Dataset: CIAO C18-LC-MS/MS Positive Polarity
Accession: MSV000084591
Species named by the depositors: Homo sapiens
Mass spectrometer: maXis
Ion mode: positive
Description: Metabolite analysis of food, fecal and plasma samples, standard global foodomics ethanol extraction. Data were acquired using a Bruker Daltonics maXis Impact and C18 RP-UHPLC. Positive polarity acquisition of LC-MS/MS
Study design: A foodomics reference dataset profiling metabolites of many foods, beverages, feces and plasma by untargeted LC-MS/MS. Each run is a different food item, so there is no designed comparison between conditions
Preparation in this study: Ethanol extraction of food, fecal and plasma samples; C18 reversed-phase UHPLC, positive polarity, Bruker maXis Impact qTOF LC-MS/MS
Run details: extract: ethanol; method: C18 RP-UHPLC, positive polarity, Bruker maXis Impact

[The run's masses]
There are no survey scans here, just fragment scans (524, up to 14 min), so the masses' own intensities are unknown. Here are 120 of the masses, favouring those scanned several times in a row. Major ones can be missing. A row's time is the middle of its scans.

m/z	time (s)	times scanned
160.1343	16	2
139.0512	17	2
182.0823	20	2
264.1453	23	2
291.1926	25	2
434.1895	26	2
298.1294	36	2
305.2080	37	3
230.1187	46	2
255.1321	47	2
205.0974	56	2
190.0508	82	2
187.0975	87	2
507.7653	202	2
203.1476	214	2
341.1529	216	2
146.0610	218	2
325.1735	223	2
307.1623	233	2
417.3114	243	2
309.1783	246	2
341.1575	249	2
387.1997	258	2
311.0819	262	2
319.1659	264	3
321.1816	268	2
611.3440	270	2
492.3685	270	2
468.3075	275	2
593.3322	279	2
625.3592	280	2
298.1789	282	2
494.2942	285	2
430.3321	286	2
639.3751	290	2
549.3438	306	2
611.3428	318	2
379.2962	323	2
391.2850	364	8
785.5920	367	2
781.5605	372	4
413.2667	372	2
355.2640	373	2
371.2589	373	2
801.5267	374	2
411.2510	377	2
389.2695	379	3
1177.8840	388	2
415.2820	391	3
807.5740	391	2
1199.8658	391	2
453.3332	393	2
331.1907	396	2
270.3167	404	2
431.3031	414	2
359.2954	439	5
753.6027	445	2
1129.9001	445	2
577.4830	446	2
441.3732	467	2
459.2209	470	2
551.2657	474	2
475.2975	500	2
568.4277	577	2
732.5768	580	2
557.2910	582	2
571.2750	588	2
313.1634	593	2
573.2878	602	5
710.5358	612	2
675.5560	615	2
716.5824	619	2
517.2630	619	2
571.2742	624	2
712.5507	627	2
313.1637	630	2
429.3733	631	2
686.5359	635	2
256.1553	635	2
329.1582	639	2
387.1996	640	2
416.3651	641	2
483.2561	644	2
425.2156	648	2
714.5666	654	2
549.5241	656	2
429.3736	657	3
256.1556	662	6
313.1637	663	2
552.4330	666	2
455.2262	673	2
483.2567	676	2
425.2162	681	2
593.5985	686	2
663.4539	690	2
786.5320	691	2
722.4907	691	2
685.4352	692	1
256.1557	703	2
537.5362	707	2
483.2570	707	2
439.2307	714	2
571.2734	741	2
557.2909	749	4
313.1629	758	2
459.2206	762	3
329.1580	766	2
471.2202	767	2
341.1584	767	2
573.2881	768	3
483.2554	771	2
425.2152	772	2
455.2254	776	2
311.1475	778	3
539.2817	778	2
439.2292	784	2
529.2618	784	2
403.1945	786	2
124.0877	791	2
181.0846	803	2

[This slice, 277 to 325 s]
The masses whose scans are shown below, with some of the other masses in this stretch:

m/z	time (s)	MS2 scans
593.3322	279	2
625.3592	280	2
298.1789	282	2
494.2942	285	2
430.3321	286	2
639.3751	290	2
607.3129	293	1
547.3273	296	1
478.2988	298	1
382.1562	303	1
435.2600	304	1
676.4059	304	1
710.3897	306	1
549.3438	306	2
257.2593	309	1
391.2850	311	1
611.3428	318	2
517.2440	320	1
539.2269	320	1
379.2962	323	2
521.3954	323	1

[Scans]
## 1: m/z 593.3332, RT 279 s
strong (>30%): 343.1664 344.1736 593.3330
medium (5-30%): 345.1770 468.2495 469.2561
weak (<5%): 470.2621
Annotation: Ion C33H45N4O6+, likely [M+H]+ of C33H44N4O6; structure open. (p = 0.73). Likely class: Tetrapyrroles and derivatives.
Fragment ions:
343.1664: C19H23N2O4+
344.1736: C19H24N2O4+•
593.3330: precursor
Chance of each structure for C33H44N4O6 [M+H]+:
CCC1=C(C)C(Cc2[nH]c(C=C3N=C(CC4NC(=O)C(C)C4CC)C(C)=C3CCC(=O)O)c(CCC(=O)O)c2C)NC1=O (in silico): 0.16
other: 0.84

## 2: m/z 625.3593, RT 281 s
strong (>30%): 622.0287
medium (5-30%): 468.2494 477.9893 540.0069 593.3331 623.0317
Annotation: Ion formula probably C34H49N4O7+. This scan alone may not settle the call. Much of the strong signal is not assigned to this ion.

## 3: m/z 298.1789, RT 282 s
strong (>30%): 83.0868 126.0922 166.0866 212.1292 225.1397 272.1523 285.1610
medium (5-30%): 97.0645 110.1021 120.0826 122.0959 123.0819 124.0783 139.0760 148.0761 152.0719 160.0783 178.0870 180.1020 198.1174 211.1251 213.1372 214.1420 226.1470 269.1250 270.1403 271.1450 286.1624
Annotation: By mass alone: 152.0719 C8H10NO2+, 126.0922 C7H12NO+, 83.0868 C6H11+. Formula: undetermined. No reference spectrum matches.

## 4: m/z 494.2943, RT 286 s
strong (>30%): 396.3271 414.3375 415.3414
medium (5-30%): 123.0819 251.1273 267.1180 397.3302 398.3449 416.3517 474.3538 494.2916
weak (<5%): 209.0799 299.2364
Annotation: Ion C27H44NO5S+, likely [M+H]+ of C27H43NO5S; structure open. (p = 0.77).
Fragment ions:
267.1180: C21H15+
396.3271: C27H42NO+
398.3449: C27H44NO+
414.3375: C27H44NO2+
494.2916: precursor

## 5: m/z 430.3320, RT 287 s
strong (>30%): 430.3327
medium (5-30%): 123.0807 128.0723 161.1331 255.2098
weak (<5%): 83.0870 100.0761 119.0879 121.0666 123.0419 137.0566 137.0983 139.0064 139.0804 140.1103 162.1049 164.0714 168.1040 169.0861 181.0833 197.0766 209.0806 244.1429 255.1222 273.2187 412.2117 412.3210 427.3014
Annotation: Ion formula probably C27H44NO3+.

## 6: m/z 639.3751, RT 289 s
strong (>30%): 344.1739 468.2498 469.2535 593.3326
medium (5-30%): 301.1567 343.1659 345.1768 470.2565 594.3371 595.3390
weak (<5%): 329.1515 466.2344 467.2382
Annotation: Ion C35H51N4O7+, likely [M+H]+ of C35H50N4O7; structure open.

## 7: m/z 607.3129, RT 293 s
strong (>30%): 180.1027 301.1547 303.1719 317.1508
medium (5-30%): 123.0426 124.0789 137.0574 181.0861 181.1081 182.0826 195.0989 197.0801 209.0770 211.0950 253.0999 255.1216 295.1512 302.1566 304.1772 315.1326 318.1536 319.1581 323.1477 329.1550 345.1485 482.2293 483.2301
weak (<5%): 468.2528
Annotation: Ion C33H43N4O7+, likely [M+H]+ of C33H42N4O7; structure open. (p = 0.91). Likely class: Tetrapyrroles and derivatives.
Fragment ions:
180.1027: C10H14NO2+
182.0826: C9H12NO3+
253.0999: C15H13N2O2+
301.1547: C14H23NO6+•
303.1719: C17H23N2O3+
315.1326: C12H19N4O6+
317.1508: C17H21N2O4+
329.1550: C23H21O2+
345.1485: C18H21N2O5+
468.2528: C26H34N3O5+
482.2293: C26H32N3O6+
Chance of each structure for C33H42N4O7 [M+H]+:
C=CC1=C(C)C(Cc2[nH]c(Cc3[nH]c(C=C4NC(=O)C(C)C4CC)c(C)c3CCC(=O)O)c(CC(O)C(=O)O)c2C)NC1=O: 0.08
C=CC1=C(C)C(Cc2[nH]c(Cc3[nH]c(C=C4NC(=O)C(C)C4CCO)c(C)c3CCC(=O)O)c(CCC(=O)O)c2C)NC1=O: 0.04
C=CC1=C(C)C(Cc2[nH]c(Cc3[nH]c(C=C4NC(=O)C(C)C4C(C)O)c(C)c3CCC(=O)O)c(CCC(=O)O)c2C)NC1=O: 0.04
CC=C1C(=O)NC(Cc2[nH]c(Cc3[nH]c(C=C4NC(=O)C(C)C4CC)c(C)c3CCC(=O)O)c(CCC(=O)O)c2C)C1=CO: 0.03
other: 0.81

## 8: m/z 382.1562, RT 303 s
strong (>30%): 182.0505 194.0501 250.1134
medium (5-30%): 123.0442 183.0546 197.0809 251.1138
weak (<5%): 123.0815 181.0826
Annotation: [M+H]+ of C16H23N5O4S, probably CSc1nc(NCC=C(C)C)c2ncn(C3OC(CO)C(O)C3O)c2n1. (p = 0.72). Likely class: Purine nucleosides.
Fragment ions:
182.0505: C6H8N5S+
250.1134: C11H16N5S+
Chance of each structure for C16H23N5O4S [M+H]+:
CSc1nc(NCC=C(C)C)c2ncn(C3OC(CO)C(O)C3O)c2n1: 0.72
other: 0.28

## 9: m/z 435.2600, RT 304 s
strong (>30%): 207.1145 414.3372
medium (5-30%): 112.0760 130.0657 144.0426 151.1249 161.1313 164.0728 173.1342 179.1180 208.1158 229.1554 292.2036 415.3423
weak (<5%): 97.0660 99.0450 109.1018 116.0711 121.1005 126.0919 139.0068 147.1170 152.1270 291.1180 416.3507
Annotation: By mass alone: 173.1342 C13H17+, 130.0657 C9H8N+. Commonly read as 130.0657 (indole methylene), though other structures fit. Formula: undetermined. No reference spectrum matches.

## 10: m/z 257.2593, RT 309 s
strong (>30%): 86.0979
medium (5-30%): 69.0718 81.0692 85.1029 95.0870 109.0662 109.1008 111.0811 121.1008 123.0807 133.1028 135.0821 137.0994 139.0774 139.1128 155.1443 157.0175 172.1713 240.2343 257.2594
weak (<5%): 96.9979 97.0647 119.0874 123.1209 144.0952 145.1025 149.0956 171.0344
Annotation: Ion C15H33N2O+, likely [M+H]+ of C15H32N2O; structure open. (p = 0.98).
Fragment ions:
86.0979: C5H12N+
95.0870: C7H11+
97.0647: C6H9O+
109.0662: C7H9O+
111.0811: C7H11O+
133.1028: C10H13+
139.1128: C9H15O+
155.1443: C10H19O+
172.1713: C10H22NO+
240.2343: C15H30NO+
257.2594: precursor

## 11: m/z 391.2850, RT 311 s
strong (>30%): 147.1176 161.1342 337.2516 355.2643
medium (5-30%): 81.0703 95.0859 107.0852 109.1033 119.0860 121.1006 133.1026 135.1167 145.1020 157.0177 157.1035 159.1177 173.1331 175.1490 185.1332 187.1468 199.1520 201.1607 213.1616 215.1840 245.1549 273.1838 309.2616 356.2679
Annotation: Ion C24H39O4+, likely [M+H]+ of C24H38O4; structure open. (p = 0.78). Likely class: Steroids and steroid derivatives.
Fragment ions:
81.0703: C6H9+
95.0859: C7H11+
119.0860: C9H11+
133.1026: C10H13+
135.1167: C10H15+
145.1020: C11H13+
147.1176: C11H15+
159.1177: C12H15+
161.1342: C12H17+
173.1331: C13H17+
175.1490: C13H19+
185.1332: C14H17+
245.1549: C16H21O2+
355.2643: C24H35O2+

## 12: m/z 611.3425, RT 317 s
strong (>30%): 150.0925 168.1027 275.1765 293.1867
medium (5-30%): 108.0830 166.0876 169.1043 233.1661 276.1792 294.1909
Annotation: Ion C33H47N4O7+, likely [M+H]+ of C33H46N4O7; structure open. (p = 0.83). Likely class: Tetrapyrroles and derivatives.
Fragment ions:
150.0925: C9H12NO+
166.0876: C9H12NO2+
168.1027: C9H14NO2+
233.1661: C14H21N2O+
275.1765: C16H23N2O2+
293.1867: C16H25N2O3+

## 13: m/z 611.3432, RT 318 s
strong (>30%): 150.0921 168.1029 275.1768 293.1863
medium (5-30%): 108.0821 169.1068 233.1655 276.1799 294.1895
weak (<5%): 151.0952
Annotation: Ion C33H47N4O7+, likely [M+H]+ of C33H46N4O7; structure open. (p = 0.83). Likely class: Tetrapyrroles and derivatives.
Fragment ions:
108.0821: C7H10N+
150.0921: C9H12NO+
168.1029: C9H14NO2+
233.1655: C14H21N2O+
275.1768: C16H23N2O2+

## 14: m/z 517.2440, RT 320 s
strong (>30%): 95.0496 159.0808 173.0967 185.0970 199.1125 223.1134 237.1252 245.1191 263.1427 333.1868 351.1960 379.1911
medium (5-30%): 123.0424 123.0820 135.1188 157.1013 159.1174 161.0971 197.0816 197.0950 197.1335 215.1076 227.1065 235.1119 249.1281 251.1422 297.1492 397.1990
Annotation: Ion C28H37O9+, likely [M+H]+ of C28H36O9; structure open. (p = 0.92).
Fragment ions:
95.0496: C6H7O+
157.1013: C12H13+
159.0808: C11H11O+
159.1174: C12H15+
161.0971: C11H13O+
173.0967: C12H13O+
185.0970: C13H13O+
197.1335: C15H17+
199.1125: C14H15O+
215.1076: C14H15O2+
223.1134: C16H15O+
245.1191: C15H17O3+
249.1281: C18H17O+
297.1492: C19H21O3+
333.1868: C23H25O2+
379.1911: C24H27O4+

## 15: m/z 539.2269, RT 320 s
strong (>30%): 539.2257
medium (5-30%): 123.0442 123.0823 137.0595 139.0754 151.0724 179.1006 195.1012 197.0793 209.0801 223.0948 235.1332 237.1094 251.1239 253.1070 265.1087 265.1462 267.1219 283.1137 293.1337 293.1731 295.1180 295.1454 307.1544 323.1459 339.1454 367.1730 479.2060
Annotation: Appears at about the same time as scan 14, and the two masses fit one molecule, C28H36O9, as [M+H]+ there and [M+Na]+ here. The ion is then C28H36NaO9+.
Fragment ions:
139.0754: C8H11O2+
223.0948: C10H16NaO4+
235.1332: C12H20NaO3+
253.1070: C11H18NaO5+
265.1087: C14H17O5+
265.1462: C15H21O4+
267.1219: C12H20NaO5+
283.1137: C21H15O+
293.1337: C23H17+
293.1731: C15H26NaO4+
295.1180: C13H20NaO6+
307.1544: C15H24NaO5+
367.1730: C26H23O2+
479.2060: C26H32NaO7+
539.2257: precursor

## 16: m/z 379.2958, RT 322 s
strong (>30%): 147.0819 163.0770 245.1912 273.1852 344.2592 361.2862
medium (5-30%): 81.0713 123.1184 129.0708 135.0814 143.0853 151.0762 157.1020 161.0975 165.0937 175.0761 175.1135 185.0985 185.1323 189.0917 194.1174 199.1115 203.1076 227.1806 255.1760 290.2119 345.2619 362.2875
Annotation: Ion formula probably C22H39N2O3+. (p = 0.54).
Fragment ions:
81.0713: C6H9+
123.1184: C9H15+
129.0708: C10H9+
135.0814: C9H11O+
147.0819: C10H11O+
151.0762: C9H11O2+
157.1020: C12H13+
161.0975: C11H13O+
163.0770: C10H11O2+
175.0761: C11H11O2+
175.1135: C12H15O+
189.0917: C12H13O2+
203.1076: C13H15O2+
245.1912: C17H25O+
290.2119: C18H28NO2+
344.2592: C22H34NO2+
361.2862: C22H37N2O2+

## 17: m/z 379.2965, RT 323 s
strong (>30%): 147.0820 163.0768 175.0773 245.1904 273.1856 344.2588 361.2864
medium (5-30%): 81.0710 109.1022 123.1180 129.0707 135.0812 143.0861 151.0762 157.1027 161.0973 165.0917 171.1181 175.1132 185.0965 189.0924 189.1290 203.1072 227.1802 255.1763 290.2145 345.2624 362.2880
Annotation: Ion formula probably C22H39N2O3+. (p = 0.54).
Fragment ions:
81.0710: C6H9+
109.1022: C8H13+
123.1180: C9H15+
129.0707: C10H9+
135.0812: C9H11O+
143.0861: C11H11+
147.0820: C10H11O+
151.0762: C9H11O2+
157.1027: C12H13+
161.0973: C11H13O+
163.0768: C10H11O2+
165.0917: C10H13O2+
171.1181: C13H15+
175.0773: C11H11O2+
175.1132: C12H15O+
185.0965: C13H13O+
189.0924: C12H13O2+
189.1290: C13H17O+
203.1072: C13H15O2+
245.1904: C17H25O+
290.2145: C18H28NO2+
361.2864: C22H37N2O2+

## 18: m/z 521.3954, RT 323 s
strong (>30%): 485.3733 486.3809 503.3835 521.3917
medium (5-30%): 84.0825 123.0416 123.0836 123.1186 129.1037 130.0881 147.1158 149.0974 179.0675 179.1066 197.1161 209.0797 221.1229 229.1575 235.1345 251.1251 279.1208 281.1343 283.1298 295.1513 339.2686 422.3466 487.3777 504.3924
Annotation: By mass alone: 149.0974 C10H13O+, 129.1037 C6H13N2O+. Formula: undetermined. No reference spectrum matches.

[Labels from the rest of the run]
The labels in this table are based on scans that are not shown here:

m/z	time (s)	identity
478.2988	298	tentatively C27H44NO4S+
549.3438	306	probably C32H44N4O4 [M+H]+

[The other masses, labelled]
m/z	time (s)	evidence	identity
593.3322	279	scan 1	probably C33H44N4O6 [M+H]+
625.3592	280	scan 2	tentatively C34H49N4O7+ (the spectrum may be mixed)
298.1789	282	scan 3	unknown
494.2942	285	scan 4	probably C27H43NO5S [M+H]+
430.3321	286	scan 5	tentatively C27H44NO3+
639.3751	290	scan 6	probably C35H50N4O7 [M+H]+
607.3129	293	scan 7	probably C33H42N4O7 [M+H]+
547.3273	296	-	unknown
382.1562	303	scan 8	likely CSc1nc(NCC=C(C)C)c2ncn(C3OC(CO)C(O)C3O)c2n1, C16H23N5O4S [M+H]+
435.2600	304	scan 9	unknown
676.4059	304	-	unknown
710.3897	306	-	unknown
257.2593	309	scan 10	probably C15H32N2O [M+H]+
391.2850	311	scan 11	probably C24H38O4 [M+H]+
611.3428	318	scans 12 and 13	probably C33H46N4O7 [M+H]+
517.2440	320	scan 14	probably C28H36O9 [M+H]+
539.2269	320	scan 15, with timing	probably [M+Na]+ of the molecule that gives 517.2440 (C28H36O9)
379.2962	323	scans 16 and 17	tentatively C22H39N2O3+
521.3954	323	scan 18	unknown

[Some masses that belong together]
- At 320 s, 2 masses probably come from one molecule, C28H36O9: 517.2440 [M+H]+ and 539.2269 [M+Na]+.